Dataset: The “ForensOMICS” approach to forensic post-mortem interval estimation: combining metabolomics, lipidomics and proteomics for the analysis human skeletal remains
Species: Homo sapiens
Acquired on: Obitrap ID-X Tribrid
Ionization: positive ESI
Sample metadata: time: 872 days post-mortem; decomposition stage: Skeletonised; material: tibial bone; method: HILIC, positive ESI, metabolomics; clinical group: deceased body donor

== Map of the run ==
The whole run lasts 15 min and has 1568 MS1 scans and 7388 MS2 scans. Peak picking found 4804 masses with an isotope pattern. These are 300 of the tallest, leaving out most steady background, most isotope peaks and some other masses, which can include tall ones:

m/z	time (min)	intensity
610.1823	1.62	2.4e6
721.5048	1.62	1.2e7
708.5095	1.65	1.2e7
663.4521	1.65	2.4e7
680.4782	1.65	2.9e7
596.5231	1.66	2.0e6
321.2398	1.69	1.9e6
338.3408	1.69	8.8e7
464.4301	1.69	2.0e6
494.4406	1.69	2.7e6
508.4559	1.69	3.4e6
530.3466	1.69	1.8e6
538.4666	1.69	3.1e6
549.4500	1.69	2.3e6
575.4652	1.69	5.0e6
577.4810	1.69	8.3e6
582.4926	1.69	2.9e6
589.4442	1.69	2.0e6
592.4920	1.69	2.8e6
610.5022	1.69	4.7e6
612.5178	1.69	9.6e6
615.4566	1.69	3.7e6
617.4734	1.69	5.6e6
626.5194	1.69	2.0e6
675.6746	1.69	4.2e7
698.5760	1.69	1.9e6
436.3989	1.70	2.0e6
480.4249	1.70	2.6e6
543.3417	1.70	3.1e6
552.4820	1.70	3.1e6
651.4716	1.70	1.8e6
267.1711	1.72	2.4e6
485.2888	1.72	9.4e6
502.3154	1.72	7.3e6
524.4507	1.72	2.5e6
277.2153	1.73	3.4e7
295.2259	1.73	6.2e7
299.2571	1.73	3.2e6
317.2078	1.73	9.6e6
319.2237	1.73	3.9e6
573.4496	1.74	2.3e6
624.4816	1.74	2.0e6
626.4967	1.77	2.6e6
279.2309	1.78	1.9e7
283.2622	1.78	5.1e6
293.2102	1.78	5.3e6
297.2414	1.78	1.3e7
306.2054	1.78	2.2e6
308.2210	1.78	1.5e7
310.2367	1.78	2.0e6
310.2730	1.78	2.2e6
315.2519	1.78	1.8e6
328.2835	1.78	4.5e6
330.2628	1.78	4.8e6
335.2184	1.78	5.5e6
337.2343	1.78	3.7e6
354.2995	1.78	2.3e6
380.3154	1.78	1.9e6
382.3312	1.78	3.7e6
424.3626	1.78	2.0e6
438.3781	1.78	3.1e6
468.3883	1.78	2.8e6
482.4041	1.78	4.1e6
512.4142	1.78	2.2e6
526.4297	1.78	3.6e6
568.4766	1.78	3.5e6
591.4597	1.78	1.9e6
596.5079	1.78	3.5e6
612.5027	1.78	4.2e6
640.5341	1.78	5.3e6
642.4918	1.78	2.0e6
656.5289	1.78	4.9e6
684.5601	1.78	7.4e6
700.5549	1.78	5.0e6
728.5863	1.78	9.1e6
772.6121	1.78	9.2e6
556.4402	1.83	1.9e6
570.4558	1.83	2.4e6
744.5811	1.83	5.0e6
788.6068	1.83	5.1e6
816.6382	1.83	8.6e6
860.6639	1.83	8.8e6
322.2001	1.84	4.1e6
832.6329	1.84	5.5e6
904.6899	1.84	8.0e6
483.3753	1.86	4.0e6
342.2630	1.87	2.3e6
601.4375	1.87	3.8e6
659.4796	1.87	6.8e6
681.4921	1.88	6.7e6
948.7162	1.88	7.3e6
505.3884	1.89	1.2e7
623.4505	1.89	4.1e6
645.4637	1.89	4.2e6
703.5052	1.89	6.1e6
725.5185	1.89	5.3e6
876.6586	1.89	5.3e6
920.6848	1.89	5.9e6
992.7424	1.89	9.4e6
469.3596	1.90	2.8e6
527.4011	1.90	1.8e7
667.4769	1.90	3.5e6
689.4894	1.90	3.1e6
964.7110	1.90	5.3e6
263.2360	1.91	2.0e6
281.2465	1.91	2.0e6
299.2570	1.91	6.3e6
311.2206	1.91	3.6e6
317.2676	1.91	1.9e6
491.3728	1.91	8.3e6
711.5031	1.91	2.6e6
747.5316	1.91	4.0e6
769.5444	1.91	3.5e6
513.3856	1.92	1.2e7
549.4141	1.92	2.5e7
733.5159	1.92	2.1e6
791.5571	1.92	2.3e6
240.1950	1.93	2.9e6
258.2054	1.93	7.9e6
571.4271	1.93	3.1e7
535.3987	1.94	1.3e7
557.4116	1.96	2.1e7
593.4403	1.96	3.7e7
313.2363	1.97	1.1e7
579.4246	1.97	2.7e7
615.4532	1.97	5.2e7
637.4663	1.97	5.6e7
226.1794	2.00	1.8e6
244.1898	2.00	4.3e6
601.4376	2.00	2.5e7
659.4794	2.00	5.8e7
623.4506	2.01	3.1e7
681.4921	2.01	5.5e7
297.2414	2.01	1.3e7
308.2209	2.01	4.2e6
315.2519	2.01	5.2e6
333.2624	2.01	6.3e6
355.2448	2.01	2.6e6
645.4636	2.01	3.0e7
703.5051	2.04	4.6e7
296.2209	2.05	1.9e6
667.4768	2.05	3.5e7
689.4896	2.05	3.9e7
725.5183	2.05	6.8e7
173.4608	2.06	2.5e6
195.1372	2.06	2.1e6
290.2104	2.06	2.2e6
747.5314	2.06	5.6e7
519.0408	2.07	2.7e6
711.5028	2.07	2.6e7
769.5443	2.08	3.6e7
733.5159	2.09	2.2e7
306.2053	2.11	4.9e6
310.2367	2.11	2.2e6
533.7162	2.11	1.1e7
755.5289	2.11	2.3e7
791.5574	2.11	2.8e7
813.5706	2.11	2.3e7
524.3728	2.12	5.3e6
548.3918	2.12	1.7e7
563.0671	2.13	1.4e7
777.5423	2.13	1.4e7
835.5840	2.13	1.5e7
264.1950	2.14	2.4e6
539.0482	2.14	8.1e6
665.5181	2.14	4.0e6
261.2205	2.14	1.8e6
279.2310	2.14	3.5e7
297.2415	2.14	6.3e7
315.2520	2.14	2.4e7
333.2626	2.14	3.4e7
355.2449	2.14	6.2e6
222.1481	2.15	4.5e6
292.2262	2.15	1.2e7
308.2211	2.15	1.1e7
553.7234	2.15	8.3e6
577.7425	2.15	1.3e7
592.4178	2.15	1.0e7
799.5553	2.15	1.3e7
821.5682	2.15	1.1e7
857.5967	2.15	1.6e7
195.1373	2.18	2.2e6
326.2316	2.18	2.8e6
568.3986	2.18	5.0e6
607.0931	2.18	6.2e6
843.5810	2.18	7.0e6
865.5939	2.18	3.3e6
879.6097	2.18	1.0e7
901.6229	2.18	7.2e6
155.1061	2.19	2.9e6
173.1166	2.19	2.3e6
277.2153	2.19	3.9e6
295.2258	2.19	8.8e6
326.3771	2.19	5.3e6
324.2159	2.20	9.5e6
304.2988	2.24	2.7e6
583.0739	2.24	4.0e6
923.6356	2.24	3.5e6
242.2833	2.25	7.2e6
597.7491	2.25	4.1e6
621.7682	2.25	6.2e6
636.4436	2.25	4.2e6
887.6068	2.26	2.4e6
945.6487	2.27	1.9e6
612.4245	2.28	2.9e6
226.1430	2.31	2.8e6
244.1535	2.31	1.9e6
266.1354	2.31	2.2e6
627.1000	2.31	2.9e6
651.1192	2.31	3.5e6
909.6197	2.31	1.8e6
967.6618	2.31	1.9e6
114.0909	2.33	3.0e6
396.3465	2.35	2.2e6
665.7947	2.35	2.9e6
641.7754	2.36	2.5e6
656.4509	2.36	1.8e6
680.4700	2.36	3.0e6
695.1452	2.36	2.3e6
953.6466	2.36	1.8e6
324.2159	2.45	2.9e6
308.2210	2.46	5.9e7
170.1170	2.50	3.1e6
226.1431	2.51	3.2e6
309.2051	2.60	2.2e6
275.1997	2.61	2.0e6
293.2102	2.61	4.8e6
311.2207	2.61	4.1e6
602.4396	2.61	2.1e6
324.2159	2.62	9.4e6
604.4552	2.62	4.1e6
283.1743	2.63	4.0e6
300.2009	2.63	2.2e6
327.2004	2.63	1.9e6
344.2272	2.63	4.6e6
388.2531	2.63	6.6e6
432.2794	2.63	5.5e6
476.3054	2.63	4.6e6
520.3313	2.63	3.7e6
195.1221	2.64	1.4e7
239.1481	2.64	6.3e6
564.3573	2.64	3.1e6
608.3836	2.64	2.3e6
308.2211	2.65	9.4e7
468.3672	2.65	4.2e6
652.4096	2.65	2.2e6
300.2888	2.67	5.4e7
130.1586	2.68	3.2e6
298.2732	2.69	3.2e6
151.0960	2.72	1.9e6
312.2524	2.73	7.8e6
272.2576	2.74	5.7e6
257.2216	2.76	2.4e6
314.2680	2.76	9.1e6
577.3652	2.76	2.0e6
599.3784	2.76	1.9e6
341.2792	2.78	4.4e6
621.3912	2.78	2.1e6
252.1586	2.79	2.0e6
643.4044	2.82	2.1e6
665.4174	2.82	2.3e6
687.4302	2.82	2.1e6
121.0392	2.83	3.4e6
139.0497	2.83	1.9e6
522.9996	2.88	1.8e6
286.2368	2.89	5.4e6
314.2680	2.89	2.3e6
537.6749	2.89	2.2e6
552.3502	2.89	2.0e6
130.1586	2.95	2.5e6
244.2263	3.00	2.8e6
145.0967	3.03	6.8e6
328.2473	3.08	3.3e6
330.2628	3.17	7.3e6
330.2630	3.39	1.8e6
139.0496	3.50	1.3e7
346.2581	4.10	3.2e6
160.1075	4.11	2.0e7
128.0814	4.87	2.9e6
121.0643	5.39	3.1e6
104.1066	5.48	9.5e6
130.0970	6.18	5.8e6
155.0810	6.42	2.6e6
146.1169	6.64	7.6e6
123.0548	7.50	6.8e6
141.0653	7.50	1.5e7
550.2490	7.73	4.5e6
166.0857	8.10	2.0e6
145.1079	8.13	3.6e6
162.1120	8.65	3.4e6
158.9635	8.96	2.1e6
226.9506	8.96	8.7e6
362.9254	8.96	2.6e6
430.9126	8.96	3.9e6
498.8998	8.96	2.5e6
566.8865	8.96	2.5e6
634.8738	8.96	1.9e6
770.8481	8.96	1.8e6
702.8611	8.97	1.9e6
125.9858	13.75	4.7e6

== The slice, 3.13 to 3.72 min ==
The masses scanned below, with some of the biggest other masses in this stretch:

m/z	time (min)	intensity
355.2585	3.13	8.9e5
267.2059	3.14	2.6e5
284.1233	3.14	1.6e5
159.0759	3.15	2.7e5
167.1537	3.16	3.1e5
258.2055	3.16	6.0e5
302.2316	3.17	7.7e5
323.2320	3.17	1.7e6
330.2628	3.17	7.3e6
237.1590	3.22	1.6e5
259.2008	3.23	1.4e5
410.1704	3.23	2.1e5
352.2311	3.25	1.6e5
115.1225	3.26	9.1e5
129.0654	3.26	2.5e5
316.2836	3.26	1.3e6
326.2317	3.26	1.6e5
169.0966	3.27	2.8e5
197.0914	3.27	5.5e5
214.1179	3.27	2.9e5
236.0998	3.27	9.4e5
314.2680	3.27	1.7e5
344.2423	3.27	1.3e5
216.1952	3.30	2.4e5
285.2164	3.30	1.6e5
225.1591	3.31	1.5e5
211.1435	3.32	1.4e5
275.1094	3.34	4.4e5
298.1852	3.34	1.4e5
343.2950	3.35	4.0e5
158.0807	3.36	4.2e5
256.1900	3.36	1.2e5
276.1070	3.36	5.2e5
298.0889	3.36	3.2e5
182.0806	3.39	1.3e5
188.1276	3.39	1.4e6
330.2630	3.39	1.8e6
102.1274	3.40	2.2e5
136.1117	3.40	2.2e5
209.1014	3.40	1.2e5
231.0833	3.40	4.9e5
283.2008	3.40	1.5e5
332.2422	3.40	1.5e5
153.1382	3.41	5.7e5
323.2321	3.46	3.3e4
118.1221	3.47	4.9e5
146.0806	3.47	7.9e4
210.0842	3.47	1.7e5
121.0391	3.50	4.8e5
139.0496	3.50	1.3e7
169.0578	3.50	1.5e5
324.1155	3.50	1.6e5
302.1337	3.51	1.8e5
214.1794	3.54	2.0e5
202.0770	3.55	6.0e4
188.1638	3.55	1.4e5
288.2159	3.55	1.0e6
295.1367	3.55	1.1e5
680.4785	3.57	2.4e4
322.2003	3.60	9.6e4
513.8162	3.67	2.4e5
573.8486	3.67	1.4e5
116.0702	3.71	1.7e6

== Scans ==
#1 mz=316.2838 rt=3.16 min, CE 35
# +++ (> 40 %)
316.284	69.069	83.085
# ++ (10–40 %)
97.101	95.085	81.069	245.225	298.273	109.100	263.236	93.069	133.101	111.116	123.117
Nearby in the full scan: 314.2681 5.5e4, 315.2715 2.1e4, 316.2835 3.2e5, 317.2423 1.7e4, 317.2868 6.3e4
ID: Composition C18H38NO3+; not identified further. This scan alone may not settle the call.
Fragment ions: m/z 316.284 precursor; m/z 298.273 C18H36NO2+ loss of H2O; m/z 263.236 C18H31O+ loss of 2 H2O + NH3; m/z 245.225 C18H29+; m/z 133.101 C10H13+; m/z 123.117 C9H15+; m/z 111.116 C8H15+; m/z 109.100 C8H13+; m/z 97.101 C7H13+; m/z 95.085 C7H11+; m/z 93.069 C7H9+; m/z 83.085 C6H11+; m/z 81.069 C6H9+; m/z 69.069 C5H9+

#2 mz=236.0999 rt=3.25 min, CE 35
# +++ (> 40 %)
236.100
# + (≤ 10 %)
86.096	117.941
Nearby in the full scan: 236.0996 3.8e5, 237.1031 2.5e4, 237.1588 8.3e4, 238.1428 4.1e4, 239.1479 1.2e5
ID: Best ion formula, uncertain: C9H15N3NaO3+. This scan alone may not settle the call.
Fragment ions: m/z 236.100 precursor; m/z 86.096 C5H12N+ loss of C4H3N2NaO3

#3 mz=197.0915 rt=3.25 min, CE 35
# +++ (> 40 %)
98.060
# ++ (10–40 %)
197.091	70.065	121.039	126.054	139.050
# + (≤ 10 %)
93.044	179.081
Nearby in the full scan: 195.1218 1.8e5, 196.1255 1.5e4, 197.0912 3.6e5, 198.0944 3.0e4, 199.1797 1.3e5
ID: Composition C9H13N2O3+; not identified further.
Ranked candidates for C9H14N2O4 [M+H-H2O]+: 2-[[2-(2-oxopyrrolidin-1-yl)acetyl]amino]propanoic acid, CC(NC(=O)CN1CCCC1=O)C(=O)O 0.23; something else 0.77
Fragment ions: m/z 197.091 precursor; m/z 179.081 C9H11N2O2+ loss of H2O; m/z 139.050 C6H7N2O2+ loss of C3H6O; m/z 126.054 C6H8NO2+ loss of C3H5NO; m/z 121.039 C6H5N2O+ loss of C3H8O2; m/z 98.060 C5H8NO+ loss of C4H5NO2; m/z 93.044 C5H5N2+ loss of C4H8O3; m/z 70.065 C4H8N+ loss of C5H5NO3

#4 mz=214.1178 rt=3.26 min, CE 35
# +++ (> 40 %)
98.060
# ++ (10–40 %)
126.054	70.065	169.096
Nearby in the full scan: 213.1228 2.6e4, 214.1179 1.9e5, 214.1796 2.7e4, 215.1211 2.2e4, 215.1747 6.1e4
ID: Ion C9H16N3O3+, likely [M+H]+ of C9H15N3O3; structure open. Likely class: Carboxylic acids and derivatives.
Ranked candidates for C9H15N3O3 [M+H]+: CC(NC(=O)C1CCCN1C=O)C(N)=O (in silico) 0.13; 2-[[2-(2-oxopyrrolidin-1-yl)acetyl]amino]propanamide, CC(NC(=O)CN1CCCC1=O)C(N)=O 0.08; something else 0.79
Fragment ions: m/z 169.096 C8H13N2O2+ loss of CH3NO; m/z 126.054 C6H8NO2+ loss of C3H8N2O; m/z 98.060 C5H8NO+ loss of C4H8N2O2; m/z 70.065 C4H8N+ loss of C5H8N2O3

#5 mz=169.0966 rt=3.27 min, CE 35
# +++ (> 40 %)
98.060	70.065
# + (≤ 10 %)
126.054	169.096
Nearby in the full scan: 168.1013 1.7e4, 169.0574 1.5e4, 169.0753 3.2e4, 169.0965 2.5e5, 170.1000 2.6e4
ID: Appears at about the same time as scan 4, whose fragments include this mass, so it may be a piece broken off in the ion source. Going by this scan only: Composition C8H13N2O2+; not identified further.
Fragment ions: m/z 169.096 precursor; m/z 126.054 C6H8NO2+ loss of C2H5N; m/z 98.060 C5H8NO+ loss of C3H5NO; m/z 70.065 C4H8N+ loss of C4H5NO2

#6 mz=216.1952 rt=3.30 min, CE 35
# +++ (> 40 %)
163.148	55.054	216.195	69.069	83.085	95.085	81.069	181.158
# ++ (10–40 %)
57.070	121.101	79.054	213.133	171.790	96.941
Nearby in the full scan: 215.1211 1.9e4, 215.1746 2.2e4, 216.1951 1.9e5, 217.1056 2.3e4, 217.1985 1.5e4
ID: Composition C12H26NO2+; not identified further.
Fragment ions: m/z 216.195 precursor; m/z 181.158 C12H21O+ loss of H2O + NH3; m/z 163.148 C12H19+ loss of 2 H2O + NH3; m/z 121.101 C9H13+; m/z 95.085 C7H11+; m/z 83.085 C6H11+ loss of C6H15NO2; m/z 81.069 C6H9+; m/z 79.054 C6H7+; m/z 69.069 C5H9+ loss of C7H17NO2; m/z 57.070 C4H9+ loss of C8H17NO2; m/z 55.054 C4H7+ loss of C8H19NO2

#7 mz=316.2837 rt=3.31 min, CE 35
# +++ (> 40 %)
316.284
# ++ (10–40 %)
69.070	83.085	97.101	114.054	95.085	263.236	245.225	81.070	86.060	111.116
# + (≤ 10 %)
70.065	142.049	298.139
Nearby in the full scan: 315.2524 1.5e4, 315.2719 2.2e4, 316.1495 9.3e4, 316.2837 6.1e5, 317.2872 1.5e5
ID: Composition C18H38NO3+; not identified further. This scan alone may not settle the call.
Fragment ions: m/z 316.284 precursor; m/z 263.236 C18H31O+ loss of 2 H2O + NH3; m/z 245.225 C18H29+; m/z 111.116 C8H15+; m/z 97.101 C7H13+; m/z 95.085 C7H11+; m/z 83.085 C6H11+; m/z 81.070 C6H9+; m/z 69.070 C5H9+

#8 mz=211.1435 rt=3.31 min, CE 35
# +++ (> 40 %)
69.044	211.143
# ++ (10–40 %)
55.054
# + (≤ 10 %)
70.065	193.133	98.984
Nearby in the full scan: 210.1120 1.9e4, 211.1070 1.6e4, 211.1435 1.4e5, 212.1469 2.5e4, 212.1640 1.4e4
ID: Composition C11H19N2O2+; not identified further.
Fragment ions: m/z 211.143 precursor; m/z 193.133 C11H17N2O+ loss of H2O; m/z 70.065 C4H8N+ loss of C7H11NO2; m/z 69.044 C3H5N2+ loss of C8H14O2; m/z 55.054 C4H7+ loss of C7H12N2O2

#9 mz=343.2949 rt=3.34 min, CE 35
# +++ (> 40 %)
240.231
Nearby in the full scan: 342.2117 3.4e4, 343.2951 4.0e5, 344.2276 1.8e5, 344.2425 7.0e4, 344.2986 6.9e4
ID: [M]+ of Lauramidopropyl betaine (C19H39N2O3); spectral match. OC(=O)C[N+](C)(C)CCCNC(=O)CCCCCCCCCCC Branching and double-bond position are not determined by this spectrum.
Fragment ions: m/z 240.231 C15H30NO+ loss of C4H9NO2

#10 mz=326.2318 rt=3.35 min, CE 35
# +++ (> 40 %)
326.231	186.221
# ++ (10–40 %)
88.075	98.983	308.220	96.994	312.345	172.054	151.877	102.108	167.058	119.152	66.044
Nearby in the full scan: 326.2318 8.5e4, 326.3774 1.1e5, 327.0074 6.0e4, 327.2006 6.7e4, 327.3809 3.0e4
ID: Best ion formula, uncertain: C18H32NO4+. The spectrum may be mixed.

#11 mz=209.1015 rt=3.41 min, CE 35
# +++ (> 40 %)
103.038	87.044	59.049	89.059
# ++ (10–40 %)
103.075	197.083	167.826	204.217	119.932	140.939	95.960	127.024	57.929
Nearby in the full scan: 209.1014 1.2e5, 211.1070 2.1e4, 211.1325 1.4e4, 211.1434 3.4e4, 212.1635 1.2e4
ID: Composition C8H17O6+; not identified further.
Fragment ions: m/z 103.075 C5H11O2+ loss of C3H6O4; m/z 103.038 C4H7O3+ loss of C4H10O3; m/z 89.059 C4H9O2+ loss of C4H8O4; m/z 87.044 C4H7O2+ loss of C4H10O4; m/z 59.049 C3H7O+ loss of C5H10O5

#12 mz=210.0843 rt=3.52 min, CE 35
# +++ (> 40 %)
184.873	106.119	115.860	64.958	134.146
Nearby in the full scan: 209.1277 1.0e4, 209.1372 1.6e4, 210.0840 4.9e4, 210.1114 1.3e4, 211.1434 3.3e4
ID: Best ion formula, uncertain: C7H13N3NaO3+. This ion alone may not settle the call. Much of the strong signal is not assigned to this ion.

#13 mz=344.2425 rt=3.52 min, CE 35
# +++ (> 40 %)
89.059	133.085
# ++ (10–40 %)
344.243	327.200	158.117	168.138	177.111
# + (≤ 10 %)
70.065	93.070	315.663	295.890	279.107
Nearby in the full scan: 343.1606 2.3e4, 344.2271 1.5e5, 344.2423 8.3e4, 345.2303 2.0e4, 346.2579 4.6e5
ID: Best ion formula, uncertain: C18H34NO5+. This scan alone may not settle the call. The spectrum may be mixed.
Fragment ions: m/z 344.243 precursor; m/z 168.138 C10H18NO+ loss of C8H16O4; m/z 158.117 C8H16NO2+ loss of C10H18O3; m/z 93.070 C7H9+; m/z 70.065 C4H8N+

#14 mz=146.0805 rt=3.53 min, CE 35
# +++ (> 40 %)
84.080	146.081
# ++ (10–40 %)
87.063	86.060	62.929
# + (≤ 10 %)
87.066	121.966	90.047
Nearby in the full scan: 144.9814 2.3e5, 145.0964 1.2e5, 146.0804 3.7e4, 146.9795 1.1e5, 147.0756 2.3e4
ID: Ion C6H12NO3+, likely [M+H]+ of C6H11NO3; structure open. This scan alone may not settle the call.
Fragment ions: m/z 146.081 precursor; m/z 86.060 C4H8NO+ loss of C2H4O2; m/z 84.080 C5H10N+ loss of CH2O3

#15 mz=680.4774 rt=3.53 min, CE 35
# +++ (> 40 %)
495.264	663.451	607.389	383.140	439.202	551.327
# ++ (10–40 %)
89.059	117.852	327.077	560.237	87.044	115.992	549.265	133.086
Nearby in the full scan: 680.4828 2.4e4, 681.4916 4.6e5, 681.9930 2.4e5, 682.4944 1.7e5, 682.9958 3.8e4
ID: Ion C42H67NO4P+, likely [M+NH4]+ of C42H63O4P; structure open. Likely class: Organic phosphoric acids and derivatives.
Fragment ions: m/z 663.451 C42H64O4P+ loss of NH3; m/z 607.389 C38H56O4P+ loss of C4H11N; m/z 551.327 C34H48O4P+ loss of C8H19N; m/z 495.264 C30H40O4P+ loss of C12H27N; m/z 439.202 C26H32O4P+; m/z 383.140 C22H24O4P+; m/z 327.077 C18H16O4P+

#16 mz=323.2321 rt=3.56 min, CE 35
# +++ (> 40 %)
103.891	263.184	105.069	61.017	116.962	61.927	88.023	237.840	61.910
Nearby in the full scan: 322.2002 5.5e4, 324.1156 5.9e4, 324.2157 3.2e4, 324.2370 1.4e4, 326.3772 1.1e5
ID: Best ion formula, uncertain: C18H31N2O3+. This scan alone may not settle the call. Much of the strong signal is not assigned to this ion.

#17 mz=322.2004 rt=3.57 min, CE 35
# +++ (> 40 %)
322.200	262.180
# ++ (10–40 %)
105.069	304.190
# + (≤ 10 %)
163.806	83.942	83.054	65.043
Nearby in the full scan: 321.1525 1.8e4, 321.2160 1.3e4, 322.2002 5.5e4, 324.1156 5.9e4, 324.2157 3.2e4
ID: Ion C18H28NO4+, likely [M+H]+ of C18H27NO4; structure open.
Fragment ions: m/z 322.200 precursor; m/z 262.180 C16H24NO2+ loss of C2H4O2; m/z 105.069 C8H9+

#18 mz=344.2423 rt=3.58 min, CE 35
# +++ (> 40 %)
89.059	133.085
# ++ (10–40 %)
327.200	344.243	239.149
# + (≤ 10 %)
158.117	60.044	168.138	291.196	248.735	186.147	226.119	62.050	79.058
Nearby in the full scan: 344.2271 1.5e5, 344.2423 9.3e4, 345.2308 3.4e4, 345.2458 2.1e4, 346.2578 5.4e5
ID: Best ion formula, uncertain: C18H34NO5+. This scan alone may not settle the call. The spectrum may be mixed.
Fragment ions: m/z 344.243 precursor; m/z 186.147 C10H20NO2+ loss of C8H14O3; m/z 168.138 C10H18NO+ loss of C8H16O4; m/z 158.117 C8H16NO2+ loss of C10H18O3; m/z 60.044 C2H6NO+

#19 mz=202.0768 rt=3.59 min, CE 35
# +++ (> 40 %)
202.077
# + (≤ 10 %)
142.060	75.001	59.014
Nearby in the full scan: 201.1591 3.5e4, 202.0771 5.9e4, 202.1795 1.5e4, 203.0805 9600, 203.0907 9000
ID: Reads as inorganic or metal-containing ion. This scan alone may not settle the call.

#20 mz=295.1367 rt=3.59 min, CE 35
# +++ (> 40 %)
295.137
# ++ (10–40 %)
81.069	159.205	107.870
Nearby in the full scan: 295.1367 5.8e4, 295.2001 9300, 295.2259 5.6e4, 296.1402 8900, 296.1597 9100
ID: Composition C11H20N4NaO4+; not identified further. This ion alone may not settle the call. The spectrum may be mixed.

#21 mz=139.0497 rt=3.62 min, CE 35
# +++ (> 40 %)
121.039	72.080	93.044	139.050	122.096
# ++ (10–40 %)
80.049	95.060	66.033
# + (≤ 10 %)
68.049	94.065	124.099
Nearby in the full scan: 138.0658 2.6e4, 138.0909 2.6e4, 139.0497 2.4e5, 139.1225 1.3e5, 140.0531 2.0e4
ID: [M+H]+ of C6H6N2O2; best candidate, uncertain: Urocanic acid, O=C(O)C=Cc1cnc[nH]1.
Ranked candidates for C6H6N2O2 [M+H]+: Urocanic acid, O=C(O)C=Cc1cnc[nH]1 0.67; 1H-1,4-diazepine-7-carboxylic acid, O=C(O)C1=CC=NC=CN1 0.04; 1H-diazepine-7-carboxylic acid, O=C(O)C1=CC=CC=NN1 0.04; something else 0.25
Fragment ions: m/z 139.050 precursor; m/z 121.039 C6H5N2O+ loss of H2O; m/z 95.060 C5H7N2+ loss of CO2; m/z 93.044 C5H5N2+ loss of CH2O2; m/z 80.049 C5H6N+ loss of CHNO2; m/z 68.049 C4H6N+ loss of C2HNO2; m/z 66.033 C4H4N+ loss of C2H3NO2

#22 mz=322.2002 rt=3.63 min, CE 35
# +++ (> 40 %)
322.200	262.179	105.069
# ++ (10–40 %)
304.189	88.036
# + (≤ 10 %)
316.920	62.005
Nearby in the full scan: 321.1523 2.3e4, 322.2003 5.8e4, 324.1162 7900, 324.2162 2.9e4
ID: Ion C18H28NO4+, likely [M+H]+ of C18H27NO4; structure open.
Fragment ions: m/z 322.200 precursor; m/z 304.189 C18H26NO3+ loss of H2O; m/z 262.179 C16H24NO2+ loss of C2H4O2; m/z 105.069 C8H9+

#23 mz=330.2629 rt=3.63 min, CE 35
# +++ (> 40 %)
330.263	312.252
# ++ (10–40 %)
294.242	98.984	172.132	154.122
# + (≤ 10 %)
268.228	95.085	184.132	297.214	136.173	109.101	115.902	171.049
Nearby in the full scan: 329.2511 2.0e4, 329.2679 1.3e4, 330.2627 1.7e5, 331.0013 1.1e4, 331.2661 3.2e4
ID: Composition C18H36NO4+; not identified further.
Fragment ions: m/z 330.263 precursor; m/z 312.252 C18H34NO3+ loss of H2O; m/z 294.242 C18H32NO2+ loss of 2 H2O; m/z 184.132 C10H18NO2+ loss of C8H18O2; m/z 172.132 C9H18NO2+ loss of C9H18O2; m/z 154.122 C9H16NO+ loss of C9H20O3; m/z 109.101 C8H13+; m/z 95.085 C7H11+

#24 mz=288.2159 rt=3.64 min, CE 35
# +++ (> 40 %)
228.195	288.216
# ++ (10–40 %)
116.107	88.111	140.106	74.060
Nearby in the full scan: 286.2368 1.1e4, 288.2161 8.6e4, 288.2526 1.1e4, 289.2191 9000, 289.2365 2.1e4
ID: Composition C15H30NO4+; not identified further.
Fragment ions: m/z 288.216 precursor; m/z 228.195 C13H26NO2+ loss of C2H4O2; m/z 140.106 C8H14NO+ loss of C7H16O3; m/z 116.107 C6H14NO+ loss of C9H16O3; m/z 88.111 C5H14N+; m/z 74.060 C3H8NO+

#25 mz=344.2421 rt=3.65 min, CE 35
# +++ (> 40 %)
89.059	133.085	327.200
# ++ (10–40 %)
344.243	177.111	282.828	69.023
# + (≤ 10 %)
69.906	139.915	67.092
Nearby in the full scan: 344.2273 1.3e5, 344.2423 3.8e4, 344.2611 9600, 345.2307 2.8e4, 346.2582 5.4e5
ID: Best ion formula, uncertain: C18H34NO5+. This scan alone may not settle the call. The spectrum may be mixed.

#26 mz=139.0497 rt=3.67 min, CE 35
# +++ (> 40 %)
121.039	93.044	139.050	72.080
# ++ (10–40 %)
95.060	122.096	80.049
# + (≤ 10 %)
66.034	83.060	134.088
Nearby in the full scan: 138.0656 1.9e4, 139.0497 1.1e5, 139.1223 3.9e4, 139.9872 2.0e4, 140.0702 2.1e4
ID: Ion C6H7N2O2+, likely [M+H]+ of C6H6N2O2; structure open.
Ranked candidates for C6H6N2O2 [M+H]+: Urocanic acid, O=C(O)C=Cc1cnc[nH]1 0.27; 2-aminonicotinic acid, Nc1ncccc1C(=O)O 0.09; something else 0.64
Fragment ions: m/z 139.050 precursor; m/z 121.039 C6H5N2O+ loss of H2O; m/z 95.060 C5H7N2+ loss of CO2; m/z 93.044 C5H5N2+ loss of CH2O2; m/z 83.060 C4H7N2+ loss of C2O2; m/z 80.049 C5H6N+ loss of CHNO2; m/z 66.034 C4H4N+ loss of C2H3NO2

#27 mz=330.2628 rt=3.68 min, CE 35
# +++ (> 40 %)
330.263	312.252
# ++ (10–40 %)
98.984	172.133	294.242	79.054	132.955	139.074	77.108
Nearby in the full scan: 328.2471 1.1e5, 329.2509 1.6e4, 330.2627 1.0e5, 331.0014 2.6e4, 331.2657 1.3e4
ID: Best ion formula, uncertain: C18H36NO4+.
Ranked candidates for C18H35NO4 [M+H]+: CC1NC(CCCCCCCCCC(O)CC(=O)O)CCC1O 0.18; something else 0.82
Fragment ions: m/z 330.263 precursor; m/z 312.252 C18H34NO3+ loss of H2O; m/z 294.242 C18H32NO2+ loss of 2 H2O; m/z 172.133 C9H18NO2+ loss of C9H18O2; m/z 139.074 C8H11O2+; m/z 79.054 C6H7+

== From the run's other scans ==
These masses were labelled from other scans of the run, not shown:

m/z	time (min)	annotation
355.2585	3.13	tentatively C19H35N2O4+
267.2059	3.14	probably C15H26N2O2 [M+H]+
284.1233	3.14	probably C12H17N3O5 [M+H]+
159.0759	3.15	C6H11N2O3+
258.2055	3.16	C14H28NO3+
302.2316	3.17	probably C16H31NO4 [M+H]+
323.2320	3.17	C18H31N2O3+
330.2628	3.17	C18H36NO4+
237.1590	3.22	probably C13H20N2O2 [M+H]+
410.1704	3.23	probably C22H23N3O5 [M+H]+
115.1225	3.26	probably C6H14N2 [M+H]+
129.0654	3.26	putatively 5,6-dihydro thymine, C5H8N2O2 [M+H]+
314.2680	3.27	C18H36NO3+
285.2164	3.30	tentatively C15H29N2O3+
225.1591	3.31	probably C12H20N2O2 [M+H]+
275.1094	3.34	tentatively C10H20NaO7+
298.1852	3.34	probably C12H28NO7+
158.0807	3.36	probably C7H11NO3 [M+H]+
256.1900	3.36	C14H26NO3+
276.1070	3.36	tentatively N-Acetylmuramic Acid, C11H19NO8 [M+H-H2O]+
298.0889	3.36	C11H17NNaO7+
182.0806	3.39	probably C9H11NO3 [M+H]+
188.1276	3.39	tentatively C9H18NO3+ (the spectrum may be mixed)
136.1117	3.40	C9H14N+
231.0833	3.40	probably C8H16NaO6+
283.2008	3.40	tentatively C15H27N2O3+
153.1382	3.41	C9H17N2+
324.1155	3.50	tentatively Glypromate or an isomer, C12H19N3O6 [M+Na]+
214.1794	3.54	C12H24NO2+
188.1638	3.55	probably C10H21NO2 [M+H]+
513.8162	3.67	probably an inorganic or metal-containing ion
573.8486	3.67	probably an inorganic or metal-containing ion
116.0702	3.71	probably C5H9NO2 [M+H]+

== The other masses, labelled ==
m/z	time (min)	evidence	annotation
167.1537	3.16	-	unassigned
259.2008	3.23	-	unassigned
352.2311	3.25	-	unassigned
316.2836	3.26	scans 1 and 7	probably C18H38NO3+
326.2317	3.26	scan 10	tentatively C18H32NO4+ (the spectrum may be mixed)
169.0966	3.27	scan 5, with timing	C8H13N2O2+, probably an in-source fragment of the molecule that gives 214.1179 (C9H15N3O3)
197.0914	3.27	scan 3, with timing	probably [M+H-NH3]+ of the molecule that gives 214.1179 (C9H15N3O3)
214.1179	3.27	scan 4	probably C9H15N3O3 [M+H]+
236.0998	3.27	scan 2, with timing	probably [M+Na]+ of the molecule that gives 214.1179 (C9H15N3O3)
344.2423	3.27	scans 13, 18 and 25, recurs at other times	tentatively C18H34NO5+ (the spectrum may be mixed) (perhaps background, or a peak's tail)
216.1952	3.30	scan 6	C12H26NO2+
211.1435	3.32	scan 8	C11H19N2O2+
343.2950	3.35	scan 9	putatively Lauramidopropyl betaine or an isomer, C19H39N2O3 [M]+, usually a lab contaminant
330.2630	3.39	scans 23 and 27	C18H36NO4+
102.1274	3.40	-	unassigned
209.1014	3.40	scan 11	C8H17O6+
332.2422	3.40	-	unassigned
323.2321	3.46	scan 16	tentatively C18H31N2O3+ (the spectrum may be mixed)
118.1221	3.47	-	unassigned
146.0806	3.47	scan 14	probably C6H11NO3 [M+H]+
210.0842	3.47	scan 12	tentatively C7H13N3NaO3+ (the spectrum may be mixed)
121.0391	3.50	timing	probably [M+H-H2O]+ of the molecule that gives 139.0496 (tentatively Urocanic acid)
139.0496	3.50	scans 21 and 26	tentatively Urocanic acid, C6H6N2O2 [M+H]+
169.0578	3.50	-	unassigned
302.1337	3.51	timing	probably [M+H]+ of the molecule that gives 324.1155 (tentatively Glypromate or an isomer)
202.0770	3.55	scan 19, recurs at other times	probably an inorganic or metal-containing ion (perhaps background, or a peak's tail)
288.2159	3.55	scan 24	C15H30NO4+
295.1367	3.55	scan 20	probably C11H20N4NaO4+ (the spectrum may be mixed)
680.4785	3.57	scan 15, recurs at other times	probably C42H63O4P [M+NH4]+ (perhaps background, or a peak's tail)
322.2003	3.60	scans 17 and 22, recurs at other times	probably C18H27NO4 [M+H]+ (perhaps background, or a peak's tail)

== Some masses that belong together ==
- At 3.27 min, 4 masses probably come from one molecule, C9H15N3O3: 214.1179 [M+H]+, 236.0998 [M+Na]+, 197.0914 [M+H-NH3]+ and 169.0966 fragment.
- At 3.50 min, 2 masses probably come from one molecule, tentatively Urocanic acid (C6H6N2O2): 139.0496 [M+H]+ and 121.0391 [M+H-H2O]+.
- At 3.50 min, 2 masses probably come from one molecule, tentatively Glypromate or an isomer (C12H19N3O6): 324.1155 [M+Na]+ and 302.1337 [M+H]+.